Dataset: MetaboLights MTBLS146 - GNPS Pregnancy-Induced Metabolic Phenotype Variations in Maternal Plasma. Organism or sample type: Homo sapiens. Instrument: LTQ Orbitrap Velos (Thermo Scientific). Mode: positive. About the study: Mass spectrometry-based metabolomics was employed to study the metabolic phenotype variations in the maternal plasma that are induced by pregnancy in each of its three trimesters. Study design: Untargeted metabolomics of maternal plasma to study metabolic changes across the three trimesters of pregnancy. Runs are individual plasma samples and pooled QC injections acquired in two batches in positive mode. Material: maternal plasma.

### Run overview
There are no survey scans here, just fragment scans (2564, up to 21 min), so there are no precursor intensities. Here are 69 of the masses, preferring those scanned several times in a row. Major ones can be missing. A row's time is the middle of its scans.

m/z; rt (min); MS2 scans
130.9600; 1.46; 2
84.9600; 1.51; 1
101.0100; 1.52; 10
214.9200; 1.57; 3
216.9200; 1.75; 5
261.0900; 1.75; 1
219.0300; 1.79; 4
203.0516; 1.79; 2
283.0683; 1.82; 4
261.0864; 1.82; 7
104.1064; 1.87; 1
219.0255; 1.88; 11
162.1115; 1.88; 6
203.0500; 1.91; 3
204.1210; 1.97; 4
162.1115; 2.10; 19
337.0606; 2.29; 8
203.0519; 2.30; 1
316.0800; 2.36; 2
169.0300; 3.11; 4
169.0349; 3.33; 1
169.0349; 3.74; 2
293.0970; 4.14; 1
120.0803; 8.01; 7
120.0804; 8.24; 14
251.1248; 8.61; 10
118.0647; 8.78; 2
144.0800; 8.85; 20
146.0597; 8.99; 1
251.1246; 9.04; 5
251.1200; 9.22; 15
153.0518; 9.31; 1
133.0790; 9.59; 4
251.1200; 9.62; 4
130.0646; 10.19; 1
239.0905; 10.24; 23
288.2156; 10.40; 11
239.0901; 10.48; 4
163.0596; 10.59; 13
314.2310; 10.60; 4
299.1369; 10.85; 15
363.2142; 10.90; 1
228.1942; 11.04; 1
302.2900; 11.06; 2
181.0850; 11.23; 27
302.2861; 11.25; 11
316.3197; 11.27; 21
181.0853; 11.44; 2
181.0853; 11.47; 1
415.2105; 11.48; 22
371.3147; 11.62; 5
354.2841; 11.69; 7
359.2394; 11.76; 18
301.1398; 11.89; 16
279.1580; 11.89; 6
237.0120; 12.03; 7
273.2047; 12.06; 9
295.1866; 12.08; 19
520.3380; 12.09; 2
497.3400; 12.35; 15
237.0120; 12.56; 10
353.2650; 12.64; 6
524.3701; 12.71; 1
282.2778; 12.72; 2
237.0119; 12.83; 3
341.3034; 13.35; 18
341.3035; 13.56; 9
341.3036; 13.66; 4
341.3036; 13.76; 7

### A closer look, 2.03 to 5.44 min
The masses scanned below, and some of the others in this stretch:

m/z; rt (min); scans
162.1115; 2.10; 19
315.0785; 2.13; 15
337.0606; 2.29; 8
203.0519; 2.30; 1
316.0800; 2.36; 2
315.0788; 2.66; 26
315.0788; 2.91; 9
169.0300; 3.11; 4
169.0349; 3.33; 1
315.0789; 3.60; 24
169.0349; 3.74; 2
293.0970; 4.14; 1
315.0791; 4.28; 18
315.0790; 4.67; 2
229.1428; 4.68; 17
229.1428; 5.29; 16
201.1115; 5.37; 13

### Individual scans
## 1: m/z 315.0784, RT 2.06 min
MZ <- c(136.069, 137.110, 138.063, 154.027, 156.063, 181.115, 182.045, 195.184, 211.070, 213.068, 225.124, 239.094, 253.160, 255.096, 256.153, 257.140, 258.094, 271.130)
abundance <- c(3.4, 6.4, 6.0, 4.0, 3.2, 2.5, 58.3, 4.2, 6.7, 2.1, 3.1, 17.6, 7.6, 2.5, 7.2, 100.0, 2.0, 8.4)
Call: Tentative composition C10H16N2NaO8+. This scan alone may not settle the call. Some main peaks are unassigned, so the spectrum may be mixed.

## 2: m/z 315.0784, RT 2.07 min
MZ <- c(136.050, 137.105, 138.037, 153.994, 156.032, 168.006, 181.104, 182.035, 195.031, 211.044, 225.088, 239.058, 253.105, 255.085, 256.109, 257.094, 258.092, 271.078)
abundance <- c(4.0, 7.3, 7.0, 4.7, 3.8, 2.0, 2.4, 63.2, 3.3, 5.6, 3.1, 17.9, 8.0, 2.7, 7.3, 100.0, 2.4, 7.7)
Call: Tentative composition C10H16N2NaO8+. This scan alone may not settle the call. Some main peaks are unassigned, so the spectrum may be mixed.

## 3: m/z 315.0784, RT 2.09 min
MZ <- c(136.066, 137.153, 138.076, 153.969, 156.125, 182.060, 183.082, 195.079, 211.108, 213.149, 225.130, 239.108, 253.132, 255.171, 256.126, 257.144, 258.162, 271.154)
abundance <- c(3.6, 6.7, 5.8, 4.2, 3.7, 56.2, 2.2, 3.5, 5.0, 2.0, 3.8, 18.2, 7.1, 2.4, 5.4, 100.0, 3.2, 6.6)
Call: Tentative composition C10H16N2NaO8+. This scan alone may not settle the call. Some main peaks are unassigned, so the spectrum may be mixed.

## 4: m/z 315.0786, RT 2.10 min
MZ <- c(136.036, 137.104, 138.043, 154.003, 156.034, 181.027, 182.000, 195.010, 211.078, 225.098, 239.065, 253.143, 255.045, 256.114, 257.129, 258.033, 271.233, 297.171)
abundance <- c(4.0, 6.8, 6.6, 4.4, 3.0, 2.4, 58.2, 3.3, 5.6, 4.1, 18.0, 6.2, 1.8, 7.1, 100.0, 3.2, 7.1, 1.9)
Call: Tentative composition C10H16N2NaO8+. This scan alone may not settle the call. Some main peaks are unassigned, so the spectrum may be mixed.

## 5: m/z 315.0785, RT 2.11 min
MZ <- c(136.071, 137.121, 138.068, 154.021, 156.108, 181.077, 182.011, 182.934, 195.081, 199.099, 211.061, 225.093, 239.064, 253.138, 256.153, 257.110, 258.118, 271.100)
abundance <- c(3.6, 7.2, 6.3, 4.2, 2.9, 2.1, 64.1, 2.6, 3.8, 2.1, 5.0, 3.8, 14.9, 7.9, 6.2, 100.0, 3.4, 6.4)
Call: Tentative composition C10H16N2NaO8+. This scan alone may not settle the call. Some main peaks are unassigned, so the spectrum may be mixed.

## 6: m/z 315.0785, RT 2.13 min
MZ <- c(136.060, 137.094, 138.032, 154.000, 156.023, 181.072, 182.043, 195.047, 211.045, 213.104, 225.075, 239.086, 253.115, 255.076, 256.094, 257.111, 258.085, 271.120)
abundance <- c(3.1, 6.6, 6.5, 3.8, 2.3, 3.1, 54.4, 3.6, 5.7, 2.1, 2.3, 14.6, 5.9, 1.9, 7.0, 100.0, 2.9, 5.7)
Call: Tentative composition C10H16N2NaO8+. This scan alone may not settle the call. Some main peaks are unassigned, so the spectrum may be mixed.

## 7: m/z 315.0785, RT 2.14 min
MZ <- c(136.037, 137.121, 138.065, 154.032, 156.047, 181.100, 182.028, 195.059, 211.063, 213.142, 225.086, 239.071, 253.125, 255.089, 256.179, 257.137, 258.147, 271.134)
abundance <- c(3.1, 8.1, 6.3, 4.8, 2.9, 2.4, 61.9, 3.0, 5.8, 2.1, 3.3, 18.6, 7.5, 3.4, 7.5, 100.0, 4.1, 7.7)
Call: Tentative composition C10H16N2NaO8+. This scan alone may not settle the call. Some main peaks are unassigned, so the spectrum may be mixed.

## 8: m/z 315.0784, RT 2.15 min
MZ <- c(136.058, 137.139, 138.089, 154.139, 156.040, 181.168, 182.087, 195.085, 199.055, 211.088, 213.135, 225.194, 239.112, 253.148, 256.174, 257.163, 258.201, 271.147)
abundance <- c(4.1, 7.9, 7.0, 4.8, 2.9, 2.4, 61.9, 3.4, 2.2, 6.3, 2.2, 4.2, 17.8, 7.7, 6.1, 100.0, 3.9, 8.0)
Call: Tentative composition C10H16N2NaO8+. This scan alone may not settle the call. Some main peaks are unassigned, so the spectrum may be mixed.

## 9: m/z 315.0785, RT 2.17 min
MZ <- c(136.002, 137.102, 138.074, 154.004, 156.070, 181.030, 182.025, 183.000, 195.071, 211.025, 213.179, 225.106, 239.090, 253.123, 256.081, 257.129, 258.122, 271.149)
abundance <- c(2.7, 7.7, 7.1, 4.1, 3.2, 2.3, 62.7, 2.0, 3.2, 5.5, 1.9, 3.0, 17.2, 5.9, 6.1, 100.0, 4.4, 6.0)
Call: The ion is C10H16N2NaO8+. This scan alone may not settle the call. Some main peaks are unassigned, so the spectrum may be mixed.

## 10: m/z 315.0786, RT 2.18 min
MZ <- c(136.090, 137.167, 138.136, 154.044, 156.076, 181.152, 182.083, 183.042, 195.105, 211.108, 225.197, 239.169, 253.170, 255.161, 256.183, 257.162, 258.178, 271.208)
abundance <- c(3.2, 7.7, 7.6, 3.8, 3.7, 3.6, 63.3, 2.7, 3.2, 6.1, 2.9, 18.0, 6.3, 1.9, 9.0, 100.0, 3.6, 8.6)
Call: Tentative composition C10H16N2NaO8+. This scan alone may not settle the call. Some main peaks are unassigned, so the spectrum may be mixed.

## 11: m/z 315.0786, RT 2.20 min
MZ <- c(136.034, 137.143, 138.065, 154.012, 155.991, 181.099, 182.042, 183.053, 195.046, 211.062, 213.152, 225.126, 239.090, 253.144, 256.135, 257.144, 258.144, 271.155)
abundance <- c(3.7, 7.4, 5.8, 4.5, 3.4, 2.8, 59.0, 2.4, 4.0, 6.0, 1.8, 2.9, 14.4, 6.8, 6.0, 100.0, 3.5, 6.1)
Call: Tentative composition C10H16N2NaO8+. This scan alone may not settle the call. Some main peaks are unassigned, so the spectrum may be mixed.

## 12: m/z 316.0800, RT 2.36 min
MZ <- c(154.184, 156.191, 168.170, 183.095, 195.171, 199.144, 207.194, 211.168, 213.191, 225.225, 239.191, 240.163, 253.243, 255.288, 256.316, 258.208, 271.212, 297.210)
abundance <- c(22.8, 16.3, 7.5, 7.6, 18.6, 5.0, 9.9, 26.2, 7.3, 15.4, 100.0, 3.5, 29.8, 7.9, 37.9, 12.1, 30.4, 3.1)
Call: Tentative composition C10H16N2NaO8+. What was isolated is the M+1 isotope of that ion.

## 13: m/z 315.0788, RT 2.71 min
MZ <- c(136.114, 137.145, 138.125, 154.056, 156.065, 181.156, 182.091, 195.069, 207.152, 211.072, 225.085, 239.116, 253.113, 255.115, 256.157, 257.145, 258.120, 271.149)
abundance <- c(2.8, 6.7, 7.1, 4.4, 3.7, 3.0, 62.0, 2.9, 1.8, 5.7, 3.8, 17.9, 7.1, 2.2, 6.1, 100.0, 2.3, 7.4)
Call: The ion is C10H16N2NaO8+. This scan alone may not settle the call. Some main peaks are unassigned, so the spectrum may be mixed.

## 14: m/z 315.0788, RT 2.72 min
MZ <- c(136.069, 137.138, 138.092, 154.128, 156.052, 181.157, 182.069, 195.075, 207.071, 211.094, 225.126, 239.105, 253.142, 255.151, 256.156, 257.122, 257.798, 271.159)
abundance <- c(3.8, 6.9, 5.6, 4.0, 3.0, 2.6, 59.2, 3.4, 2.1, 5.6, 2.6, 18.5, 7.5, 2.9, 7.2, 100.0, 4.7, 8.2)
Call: Tentative composition C10H16N2NaO8+. This scan alone may not settle the call. Some main peaks are unassigned, so the spectrum may be mixed.

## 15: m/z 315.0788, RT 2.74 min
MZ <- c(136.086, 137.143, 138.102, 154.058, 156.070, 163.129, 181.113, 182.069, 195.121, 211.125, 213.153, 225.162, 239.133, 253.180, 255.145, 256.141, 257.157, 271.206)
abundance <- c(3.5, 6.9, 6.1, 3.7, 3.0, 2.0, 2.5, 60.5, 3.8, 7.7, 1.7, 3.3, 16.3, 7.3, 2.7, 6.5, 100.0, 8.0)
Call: Tentative composition C10H16N2NaO8+. This scan alone may not settle the call. Some main peaks are unassigned, so the spectrum may be mixed.

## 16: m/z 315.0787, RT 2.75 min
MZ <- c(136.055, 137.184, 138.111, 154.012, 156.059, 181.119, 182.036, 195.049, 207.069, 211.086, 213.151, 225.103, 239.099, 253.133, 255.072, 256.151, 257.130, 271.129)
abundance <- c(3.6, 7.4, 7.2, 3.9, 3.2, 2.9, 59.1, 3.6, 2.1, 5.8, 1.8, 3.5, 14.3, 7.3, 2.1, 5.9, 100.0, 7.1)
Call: Tentative composition C10H16N2NaO8+. This scan alone may not settle the call. Some main peaks are unassigned, so the spectrum may be mixed.

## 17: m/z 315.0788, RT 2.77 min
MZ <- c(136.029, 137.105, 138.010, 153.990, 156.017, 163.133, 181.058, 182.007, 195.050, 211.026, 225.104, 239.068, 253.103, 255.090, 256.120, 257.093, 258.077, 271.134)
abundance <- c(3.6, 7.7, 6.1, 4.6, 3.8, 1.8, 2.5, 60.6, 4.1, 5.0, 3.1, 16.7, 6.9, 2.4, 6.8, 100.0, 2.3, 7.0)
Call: Tentative composition C10H16N2NaO8+. This scan alone may not settle the call. Some main peaks are unassigned, so the spectrum may be mixed.

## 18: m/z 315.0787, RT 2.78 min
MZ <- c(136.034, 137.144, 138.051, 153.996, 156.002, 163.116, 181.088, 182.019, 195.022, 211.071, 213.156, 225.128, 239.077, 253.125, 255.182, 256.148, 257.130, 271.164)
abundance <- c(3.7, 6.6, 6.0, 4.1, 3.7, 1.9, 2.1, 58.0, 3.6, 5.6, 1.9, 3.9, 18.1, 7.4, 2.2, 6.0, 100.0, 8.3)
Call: Tentative composition C10H16N2NaO8+. This scan alone may not settle the call. Some main peaks are unassigned, so the spectrum may be mixed.

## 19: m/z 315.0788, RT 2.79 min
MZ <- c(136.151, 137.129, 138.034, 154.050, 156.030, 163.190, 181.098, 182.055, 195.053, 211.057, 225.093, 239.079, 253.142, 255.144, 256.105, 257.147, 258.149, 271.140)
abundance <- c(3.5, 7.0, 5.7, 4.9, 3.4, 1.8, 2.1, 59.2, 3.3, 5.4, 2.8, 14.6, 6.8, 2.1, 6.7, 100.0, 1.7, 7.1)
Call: Tentative composition C10H16N2NaO8+. This scan alone may not settle the call. Some main peaks are unassigned, so the spectrum may be mixed.

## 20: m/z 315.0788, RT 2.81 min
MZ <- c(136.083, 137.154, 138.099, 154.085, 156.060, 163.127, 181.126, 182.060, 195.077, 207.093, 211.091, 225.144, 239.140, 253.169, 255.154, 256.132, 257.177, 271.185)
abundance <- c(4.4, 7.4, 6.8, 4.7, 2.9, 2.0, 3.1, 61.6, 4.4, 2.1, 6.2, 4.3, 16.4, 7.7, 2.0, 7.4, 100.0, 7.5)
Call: Tentative composition C10H16N2NaO8+. This scan alone may not settle the call. Some main peaks are unassigned, so the spectrum may be mixed.

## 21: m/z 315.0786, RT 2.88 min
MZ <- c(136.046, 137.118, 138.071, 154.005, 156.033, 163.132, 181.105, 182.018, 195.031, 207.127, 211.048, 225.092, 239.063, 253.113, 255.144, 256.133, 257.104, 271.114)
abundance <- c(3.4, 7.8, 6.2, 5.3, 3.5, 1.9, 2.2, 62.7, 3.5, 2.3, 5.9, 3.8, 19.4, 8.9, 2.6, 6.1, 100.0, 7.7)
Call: Tentative composition C10H16N2NaO8+. This scan alone may not settle the call. Some main peaks are unassigned, so the spectrum may be mixed.

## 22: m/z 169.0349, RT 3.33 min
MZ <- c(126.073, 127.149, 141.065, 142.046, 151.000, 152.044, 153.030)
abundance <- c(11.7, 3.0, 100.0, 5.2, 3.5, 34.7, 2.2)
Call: The ion is C5H5N4O3+. This scan alone may not settle the call. Some main peaks are unassigned, so the spectrum may be mixed.

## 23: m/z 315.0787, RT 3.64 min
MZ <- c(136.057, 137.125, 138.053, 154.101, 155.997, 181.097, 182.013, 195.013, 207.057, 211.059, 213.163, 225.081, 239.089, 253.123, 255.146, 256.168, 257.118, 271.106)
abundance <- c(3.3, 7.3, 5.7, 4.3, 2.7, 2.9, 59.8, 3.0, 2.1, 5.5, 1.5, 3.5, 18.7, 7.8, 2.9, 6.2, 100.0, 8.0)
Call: Tentative composition C10H16N2NaO8+. This scan alone may not settle the call. Some main peaks are unassigned, so the spectrum may be mixed.

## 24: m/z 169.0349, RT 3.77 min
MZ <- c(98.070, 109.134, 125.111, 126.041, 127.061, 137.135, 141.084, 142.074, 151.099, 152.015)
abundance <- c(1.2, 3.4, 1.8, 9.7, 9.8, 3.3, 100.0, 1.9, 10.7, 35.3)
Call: Tentative composition C5H5N4O3+. This scan alone may not settle the call. Some main peaks are unassigned, so the spectrum may be mixed.

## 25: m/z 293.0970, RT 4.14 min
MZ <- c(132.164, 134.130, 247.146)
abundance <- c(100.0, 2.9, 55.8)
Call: Tentative composition C10H17N2O8+. Another ion of the same compound would help confirm this. Some main peaks are unassigned, so the spectrum may be mixed.

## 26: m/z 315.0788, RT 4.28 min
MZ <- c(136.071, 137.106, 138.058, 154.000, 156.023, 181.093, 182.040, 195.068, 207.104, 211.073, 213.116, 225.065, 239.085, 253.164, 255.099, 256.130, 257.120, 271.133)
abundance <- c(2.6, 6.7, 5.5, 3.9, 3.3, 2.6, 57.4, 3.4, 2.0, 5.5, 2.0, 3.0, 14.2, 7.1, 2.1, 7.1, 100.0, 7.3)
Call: The ion is C10H16N2NaO8+. This scan alone may not settle the call. Some main peaks are unassigned, so the spectrum may be mixed.

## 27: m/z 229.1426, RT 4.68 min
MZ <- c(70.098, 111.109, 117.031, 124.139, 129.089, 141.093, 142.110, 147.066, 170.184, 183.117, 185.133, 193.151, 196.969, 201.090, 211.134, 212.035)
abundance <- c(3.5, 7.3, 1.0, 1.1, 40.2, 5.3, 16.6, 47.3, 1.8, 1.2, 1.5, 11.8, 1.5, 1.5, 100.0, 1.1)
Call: Tentative composition C12H21O4+. This scan alone may not settle the call.
Annotated peaks: 129.089 C7H13O2+; 147.066 C6H11O4+ (C6H10 lost); 211.134 C12H19O3+ (H2O lost)

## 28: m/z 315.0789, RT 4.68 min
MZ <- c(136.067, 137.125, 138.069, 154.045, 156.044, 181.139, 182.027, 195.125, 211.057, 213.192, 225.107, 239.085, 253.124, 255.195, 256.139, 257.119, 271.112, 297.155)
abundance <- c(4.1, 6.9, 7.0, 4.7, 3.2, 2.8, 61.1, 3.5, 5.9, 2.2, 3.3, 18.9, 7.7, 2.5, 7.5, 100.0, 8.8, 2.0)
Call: Tentative composition C10H16N2NaO8+. This scan alone may not settle the call. Some main peaks are unassigned, so the spectrum may be mixed.

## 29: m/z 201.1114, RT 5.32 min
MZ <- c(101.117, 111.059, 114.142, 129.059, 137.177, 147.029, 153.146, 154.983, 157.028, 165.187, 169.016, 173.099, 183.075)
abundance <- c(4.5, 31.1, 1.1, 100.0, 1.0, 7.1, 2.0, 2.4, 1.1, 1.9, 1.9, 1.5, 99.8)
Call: Tentative composition C10H17O4+. This scan alone may not settle the call. Some main peaks are unassigned, so the spectrum may be mixed.

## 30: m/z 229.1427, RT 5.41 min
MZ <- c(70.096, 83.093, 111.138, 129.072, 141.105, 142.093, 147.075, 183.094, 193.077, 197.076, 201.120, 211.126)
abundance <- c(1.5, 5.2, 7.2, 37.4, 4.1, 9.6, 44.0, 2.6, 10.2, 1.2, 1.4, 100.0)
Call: Tentative composition C12H21O4+. This scan alone may not settle the call. Some main peaks are unassigned, so the spectrum may be mixed.

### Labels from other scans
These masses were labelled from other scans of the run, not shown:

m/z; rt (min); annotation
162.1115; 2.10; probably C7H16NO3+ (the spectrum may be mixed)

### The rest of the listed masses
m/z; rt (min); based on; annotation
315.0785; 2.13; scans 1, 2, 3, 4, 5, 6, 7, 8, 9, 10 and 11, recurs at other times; tentatively C10H16N2NaO8+ (the spectrum may be mixed) (perhaps background, or a peak's tail)
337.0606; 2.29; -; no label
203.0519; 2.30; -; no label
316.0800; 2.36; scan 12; perhaps an isotope peak of C10H16N2NaO8+
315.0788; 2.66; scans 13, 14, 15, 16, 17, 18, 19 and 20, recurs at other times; probably C10H16N2NaO8+ (the spectrum may be mixed) (perhaps background, or a peak's tail)
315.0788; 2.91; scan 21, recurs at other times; tentatively C10H16N2NaO8+ (the spectrum may be mixed) (perhaps background, or a peak's tail)
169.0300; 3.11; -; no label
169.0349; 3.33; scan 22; probably C5H5N4O3+ (the spectrum may be mixed)
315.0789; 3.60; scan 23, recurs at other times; tentatively C10H16N2NaO8+ (the spectrum may be mixed) (perhaps background, or a peak's tail)
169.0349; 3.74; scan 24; tentatively C5H5N4O3+ (the spectrum may be mixed)
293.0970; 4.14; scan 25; tentatively C10H17N2O8+ (the spectrum may be mixed)
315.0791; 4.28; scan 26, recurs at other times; probably C10H16N2NaO8+ (the spectrum may be mixed) (perhaps background, or a peak's tail)
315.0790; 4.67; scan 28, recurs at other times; tentatively C10H16N2NaO8+ (the spectrum may be mixed) (perhaps background, or a peak's tail)
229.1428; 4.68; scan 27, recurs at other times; tentatively C12H21O4+ (perhaps background, or a peak's tail)
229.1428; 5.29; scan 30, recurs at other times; tentatively C12H21O4+ (the spectrum may be mixed) (perhaps background, or a peak's tail)
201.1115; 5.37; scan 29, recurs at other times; tentatively C10H17O4+ (the spectrum may be mixed) (perhaps background, or a peak's tail)